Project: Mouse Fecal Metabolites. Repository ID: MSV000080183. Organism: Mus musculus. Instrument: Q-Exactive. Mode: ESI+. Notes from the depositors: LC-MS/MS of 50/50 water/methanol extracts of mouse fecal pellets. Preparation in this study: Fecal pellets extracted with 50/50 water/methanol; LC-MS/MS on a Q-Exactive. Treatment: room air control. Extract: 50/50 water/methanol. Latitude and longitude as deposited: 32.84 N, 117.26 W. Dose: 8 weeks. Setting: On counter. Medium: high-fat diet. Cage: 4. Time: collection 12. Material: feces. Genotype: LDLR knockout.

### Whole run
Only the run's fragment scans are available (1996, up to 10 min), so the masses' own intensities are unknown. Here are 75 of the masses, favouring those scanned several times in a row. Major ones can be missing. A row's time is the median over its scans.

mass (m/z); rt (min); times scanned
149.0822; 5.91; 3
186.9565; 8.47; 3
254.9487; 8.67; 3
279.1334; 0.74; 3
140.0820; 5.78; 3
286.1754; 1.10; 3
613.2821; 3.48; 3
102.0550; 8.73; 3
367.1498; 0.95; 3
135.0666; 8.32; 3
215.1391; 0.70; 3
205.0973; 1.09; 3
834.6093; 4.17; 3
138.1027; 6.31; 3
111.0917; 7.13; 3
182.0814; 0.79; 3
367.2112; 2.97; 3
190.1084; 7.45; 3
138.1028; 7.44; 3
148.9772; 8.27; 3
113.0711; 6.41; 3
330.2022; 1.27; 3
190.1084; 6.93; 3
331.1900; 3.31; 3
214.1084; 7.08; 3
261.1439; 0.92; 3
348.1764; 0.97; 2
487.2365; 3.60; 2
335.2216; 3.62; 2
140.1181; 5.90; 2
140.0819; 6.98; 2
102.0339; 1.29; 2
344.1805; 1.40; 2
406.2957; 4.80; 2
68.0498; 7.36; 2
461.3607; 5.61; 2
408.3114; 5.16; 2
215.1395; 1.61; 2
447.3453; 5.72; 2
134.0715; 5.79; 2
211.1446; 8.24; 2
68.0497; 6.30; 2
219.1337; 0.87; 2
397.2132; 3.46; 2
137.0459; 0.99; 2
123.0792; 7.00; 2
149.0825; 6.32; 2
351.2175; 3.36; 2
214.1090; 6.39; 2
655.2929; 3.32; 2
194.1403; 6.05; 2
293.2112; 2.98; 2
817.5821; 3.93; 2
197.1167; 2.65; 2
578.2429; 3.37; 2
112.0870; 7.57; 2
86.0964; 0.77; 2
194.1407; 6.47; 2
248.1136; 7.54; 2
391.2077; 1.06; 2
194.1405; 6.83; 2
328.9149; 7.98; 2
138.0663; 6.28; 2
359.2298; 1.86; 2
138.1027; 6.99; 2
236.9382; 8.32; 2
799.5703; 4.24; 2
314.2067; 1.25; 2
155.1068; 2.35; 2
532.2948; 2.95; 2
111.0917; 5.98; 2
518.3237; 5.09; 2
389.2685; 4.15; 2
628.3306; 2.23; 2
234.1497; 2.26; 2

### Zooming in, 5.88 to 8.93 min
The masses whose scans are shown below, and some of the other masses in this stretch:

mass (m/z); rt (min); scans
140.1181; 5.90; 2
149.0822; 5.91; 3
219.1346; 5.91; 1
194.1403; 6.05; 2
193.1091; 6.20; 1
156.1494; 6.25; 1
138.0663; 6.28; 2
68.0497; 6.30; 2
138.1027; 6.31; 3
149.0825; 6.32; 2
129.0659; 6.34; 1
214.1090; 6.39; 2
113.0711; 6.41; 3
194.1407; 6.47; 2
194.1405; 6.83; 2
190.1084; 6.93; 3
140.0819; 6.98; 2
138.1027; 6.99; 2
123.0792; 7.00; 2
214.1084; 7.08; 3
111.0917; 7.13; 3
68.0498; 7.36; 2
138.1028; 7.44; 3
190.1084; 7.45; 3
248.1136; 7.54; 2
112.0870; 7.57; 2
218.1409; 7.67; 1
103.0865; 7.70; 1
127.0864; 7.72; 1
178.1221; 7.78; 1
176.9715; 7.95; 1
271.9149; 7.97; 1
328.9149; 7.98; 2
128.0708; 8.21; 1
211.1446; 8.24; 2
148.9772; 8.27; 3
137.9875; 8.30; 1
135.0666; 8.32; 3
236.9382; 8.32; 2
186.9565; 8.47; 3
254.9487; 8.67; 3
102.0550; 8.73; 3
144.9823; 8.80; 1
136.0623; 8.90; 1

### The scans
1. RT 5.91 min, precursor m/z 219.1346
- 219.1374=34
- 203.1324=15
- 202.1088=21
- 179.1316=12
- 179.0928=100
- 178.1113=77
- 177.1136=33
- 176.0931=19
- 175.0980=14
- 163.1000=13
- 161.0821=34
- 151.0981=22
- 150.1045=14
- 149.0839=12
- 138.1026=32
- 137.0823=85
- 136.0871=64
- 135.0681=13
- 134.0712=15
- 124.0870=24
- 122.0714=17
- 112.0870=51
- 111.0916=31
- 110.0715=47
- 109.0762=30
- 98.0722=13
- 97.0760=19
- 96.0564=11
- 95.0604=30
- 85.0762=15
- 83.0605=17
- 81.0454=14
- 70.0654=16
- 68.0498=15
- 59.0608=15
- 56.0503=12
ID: The ion is C10H15N6+.

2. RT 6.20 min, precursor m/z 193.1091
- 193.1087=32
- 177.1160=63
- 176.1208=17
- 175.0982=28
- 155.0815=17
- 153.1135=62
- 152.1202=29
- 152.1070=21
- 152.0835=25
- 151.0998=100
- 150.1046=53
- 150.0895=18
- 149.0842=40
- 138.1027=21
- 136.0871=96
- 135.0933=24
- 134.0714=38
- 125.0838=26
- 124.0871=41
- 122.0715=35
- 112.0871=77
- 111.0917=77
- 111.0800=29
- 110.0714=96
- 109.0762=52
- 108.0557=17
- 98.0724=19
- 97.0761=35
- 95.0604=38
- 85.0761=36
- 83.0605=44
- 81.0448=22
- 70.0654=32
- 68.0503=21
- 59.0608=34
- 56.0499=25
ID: Tentative composition C9H13N4O+. This spectrum alone may not be enough to confirm it.

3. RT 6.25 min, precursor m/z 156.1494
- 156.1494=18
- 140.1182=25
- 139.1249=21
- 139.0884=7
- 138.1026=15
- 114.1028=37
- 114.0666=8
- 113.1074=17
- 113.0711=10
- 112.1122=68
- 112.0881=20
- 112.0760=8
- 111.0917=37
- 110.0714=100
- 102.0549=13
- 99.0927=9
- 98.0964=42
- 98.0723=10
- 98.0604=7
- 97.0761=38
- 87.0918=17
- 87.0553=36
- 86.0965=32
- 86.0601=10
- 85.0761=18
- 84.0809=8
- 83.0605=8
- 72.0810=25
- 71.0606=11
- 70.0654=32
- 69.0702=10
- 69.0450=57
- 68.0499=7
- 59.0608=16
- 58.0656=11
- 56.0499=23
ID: Ion C8H18N3+, likely [M+H]+ of C8H17N3; structure open.

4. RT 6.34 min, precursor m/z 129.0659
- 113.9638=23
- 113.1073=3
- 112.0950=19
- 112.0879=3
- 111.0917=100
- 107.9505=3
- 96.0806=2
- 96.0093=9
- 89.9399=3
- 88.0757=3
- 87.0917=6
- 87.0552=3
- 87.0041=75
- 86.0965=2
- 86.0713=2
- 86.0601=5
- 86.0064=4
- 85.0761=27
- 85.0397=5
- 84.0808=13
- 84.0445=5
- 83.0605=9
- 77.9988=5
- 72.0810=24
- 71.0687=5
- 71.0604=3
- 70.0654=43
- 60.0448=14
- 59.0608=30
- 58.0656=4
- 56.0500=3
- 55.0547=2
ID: Ion C5H9N2O2+, likely [M+H]+ of C5H8N2O2; structure open. Some main peaks are unassigned, so the spectrum may be mixed.

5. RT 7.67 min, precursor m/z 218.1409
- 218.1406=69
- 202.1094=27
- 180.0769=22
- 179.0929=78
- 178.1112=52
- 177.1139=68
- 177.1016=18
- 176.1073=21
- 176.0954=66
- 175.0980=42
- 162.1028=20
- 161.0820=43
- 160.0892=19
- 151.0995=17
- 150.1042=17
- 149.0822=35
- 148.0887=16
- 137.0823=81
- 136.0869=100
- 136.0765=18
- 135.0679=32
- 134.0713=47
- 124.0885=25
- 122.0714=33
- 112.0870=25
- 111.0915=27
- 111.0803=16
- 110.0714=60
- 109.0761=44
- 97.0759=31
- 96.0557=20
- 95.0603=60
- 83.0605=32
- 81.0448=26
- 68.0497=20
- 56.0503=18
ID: The ion is C11H16N5+. A better scan would help confirm this.

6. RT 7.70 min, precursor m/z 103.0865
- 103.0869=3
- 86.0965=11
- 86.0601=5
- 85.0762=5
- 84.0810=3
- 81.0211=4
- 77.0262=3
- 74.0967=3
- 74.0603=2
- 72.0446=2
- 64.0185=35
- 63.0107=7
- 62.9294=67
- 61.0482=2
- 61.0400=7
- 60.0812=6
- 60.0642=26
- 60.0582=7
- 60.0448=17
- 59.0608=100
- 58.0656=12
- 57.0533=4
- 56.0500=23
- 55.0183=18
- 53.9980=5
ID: Ion C4H11N2O+, likely [M+H]+ of C4H10N2O; structure open.

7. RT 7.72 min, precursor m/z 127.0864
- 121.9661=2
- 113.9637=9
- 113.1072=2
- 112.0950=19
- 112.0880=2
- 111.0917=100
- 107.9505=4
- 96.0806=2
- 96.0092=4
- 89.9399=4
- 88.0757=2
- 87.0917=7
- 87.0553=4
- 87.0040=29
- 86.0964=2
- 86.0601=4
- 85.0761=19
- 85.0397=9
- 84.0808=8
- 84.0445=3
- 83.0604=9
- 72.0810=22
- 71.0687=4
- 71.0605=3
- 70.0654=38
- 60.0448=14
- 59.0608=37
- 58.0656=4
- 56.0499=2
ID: The ion is C6H11N2O+.

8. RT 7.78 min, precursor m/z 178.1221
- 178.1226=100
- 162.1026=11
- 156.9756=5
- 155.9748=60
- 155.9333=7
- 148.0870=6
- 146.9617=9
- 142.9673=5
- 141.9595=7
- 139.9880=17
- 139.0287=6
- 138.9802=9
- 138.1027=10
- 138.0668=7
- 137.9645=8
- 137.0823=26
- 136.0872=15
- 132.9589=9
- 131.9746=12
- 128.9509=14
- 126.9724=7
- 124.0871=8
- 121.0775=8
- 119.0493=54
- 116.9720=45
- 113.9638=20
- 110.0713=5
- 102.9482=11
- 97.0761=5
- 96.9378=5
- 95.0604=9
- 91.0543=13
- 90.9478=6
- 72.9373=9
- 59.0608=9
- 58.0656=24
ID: Tentative composition C11H16NO+.

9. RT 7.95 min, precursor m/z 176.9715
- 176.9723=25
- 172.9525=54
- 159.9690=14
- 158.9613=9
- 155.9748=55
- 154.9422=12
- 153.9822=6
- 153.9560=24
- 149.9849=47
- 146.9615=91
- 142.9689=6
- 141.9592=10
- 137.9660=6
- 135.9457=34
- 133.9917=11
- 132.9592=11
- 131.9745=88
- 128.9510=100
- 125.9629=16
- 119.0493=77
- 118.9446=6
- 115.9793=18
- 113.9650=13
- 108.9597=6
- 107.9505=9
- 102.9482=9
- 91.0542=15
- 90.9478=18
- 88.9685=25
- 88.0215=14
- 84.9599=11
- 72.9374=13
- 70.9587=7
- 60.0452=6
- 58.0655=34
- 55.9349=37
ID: Reads as inorganic or metal-containing ion.

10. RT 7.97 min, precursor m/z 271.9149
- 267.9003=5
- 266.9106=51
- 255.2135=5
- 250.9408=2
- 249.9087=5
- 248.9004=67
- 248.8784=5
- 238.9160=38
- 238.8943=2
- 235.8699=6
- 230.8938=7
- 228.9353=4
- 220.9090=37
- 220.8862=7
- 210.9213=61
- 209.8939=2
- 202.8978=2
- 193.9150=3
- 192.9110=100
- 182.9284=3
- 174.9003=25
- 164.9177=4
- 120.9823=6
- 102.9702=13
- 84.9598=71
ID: Reads as inorganic or metal-containing ion.

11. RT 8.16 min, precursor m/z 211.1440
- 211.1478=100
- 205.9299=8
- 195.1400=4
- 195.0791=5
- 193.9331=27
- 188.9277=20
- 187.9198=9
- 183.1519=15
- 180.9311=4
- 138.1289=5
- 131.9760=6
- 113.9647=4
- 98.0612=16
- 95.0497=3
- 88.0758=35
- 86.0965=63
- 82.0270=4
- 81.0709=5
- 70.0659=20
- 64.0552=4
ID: By mass alone: 95.0497 C6H7O+, 88.0758 C4H10NO+, 86.0965 C5H12N+, 81.0709 C6H9+, 70.0659 C4H8N+. Often a marker: 86.0965 (leucine or isoleucine immonium), 70.0659 (proline immonium); isomers are possible.

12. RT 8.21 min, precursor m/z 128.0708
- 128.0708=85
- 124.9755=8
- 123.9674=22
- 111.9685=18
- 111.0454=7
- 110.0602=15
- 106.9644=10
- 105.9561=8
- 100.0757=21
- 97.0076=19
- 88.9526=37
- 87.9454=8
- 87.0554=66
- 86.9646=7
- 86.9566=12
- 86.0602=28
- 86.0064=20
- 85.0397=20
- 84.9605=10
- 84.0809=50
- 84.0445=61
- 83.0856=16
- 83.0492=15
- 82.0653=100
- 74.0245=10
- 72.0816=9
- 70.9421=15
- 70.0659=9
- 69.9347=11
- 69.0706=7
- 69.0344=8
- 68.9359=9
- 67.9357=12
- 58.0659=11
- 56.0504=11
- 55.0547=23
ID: Ion C6H10NO2+, likely [M+H]+ of C6H9NO2; structure open.
Chance of each structure for C6H11NO3 [M+H-H2O]+:
- Allysine, NC(CCCC=O)C(=O)O: 10%
- 5-oxo-norleucine, CC(=O)CCC(N)C(=O)O: 5%
- none of these: 85%

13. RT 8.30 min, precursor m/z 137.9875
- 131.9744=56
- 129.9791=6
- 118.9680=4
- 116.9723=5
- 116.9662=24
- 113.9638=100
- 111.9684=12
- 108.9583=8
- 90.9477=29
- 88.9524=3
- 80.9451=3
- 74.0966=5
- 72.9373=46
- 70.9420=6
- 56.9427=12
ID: Reads as inorganic or metal-containing ion.

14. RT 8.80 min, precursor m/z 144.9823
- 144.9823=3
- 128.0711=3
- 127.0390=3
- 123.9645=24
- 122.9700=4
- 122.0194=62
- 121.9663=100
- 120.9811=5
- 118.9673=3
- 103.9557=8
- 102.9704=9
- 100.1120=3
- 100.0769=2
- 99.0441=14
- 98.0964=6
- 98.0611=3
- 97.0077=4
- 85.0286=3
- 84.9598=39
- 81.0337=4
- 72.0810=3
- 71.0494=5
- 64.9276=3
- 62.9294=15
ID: Reads as inorganic or metal-containing ion.

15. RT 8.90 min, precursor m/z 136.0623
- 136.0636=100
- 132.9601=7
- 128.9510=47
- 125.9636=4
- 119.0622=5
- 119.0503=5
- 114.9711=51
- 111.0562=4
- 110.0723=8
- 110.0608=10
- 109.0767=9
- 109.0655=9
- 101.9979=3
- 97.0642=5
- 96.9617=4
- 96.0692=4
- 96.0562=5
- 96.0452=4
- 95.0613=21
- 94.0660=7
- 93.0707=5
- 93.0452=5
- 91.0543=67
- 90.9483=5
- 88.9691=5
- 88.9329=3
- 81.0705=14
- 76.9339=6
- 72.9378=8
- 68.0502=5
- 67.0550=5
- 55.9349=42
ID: By mass alone: 95.0613 C5H7N2+, 94.0660 C6H8N+, 91.0543 C7H7+, 68.0502 C4H6N+, 67.0550 C5H7+. Often a marker: 91.0543 (benzyl or tropylium); isomers are possible.

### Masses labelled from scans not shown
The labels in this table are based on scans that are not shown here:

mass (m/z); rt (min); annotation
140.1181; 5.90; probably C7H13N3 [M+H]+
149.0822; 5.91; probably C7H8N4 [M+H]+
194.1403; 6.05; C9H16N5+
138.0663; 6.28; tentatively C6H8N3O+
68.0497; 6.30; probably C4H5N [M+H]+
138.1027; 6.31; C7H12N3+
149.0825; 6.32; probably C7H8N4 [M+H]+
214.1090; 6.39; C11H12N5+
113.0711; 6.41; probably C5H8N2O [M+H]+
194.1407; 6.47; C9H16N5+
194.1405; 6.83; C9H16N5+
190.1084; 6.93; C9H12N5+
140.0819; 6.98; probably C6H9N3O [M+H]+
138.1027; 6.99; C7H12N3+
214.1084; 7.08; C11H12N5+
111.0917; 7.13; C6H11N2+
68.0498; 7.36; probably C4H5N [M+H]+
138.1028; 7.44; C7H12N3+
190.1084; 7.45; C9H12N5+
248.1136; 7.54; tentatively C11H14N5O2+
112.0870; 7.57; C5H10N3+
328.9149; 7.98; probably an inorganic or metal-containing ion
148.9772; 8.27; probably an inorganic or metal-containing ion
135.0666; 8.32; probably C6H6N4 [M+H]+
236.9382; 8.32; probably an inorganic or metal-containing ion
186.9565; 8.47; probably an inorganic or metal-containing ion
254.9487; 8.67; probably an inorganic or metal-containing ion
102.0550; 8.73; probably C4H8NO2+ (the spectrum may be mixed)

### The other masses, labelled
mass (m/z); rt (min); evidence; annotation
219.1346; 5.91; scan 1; C10H15N6+
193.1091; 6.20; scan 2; tentatively C9H13N4O+
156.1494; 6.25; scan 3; probably C8H17N3 [M+H]+
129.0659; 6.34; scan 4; probably C5H8N2O2 [M+H]+ (the spectrum may be mixed)
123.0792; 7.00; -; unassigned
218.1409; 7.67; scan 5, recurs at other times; probably C11H16N5+ (perhaps background, or a peak's tail)
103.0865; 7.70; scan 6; probably C4H10N2O [M+H]+
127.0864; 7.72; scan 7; probably C6H11N2O+
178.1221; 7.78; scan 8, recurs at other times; tentatively C11H16NO+ (perhaps background, or a peak's tail)
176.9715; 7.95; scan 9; probably an inorganic or metal-containing ion
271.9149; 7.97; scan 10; probably an inorganic or metal-containing ion
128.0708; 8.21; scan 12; probably C6H9NO2 [M+H]+
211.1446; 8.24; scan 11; unassigned
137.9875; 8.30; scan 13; probably an inorganic or metal-containing ion
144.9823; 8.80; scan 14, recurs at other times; probably an inorganic or metal-containing ion (perhaps background, or a peak's tail)
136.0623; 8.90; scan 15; unassigned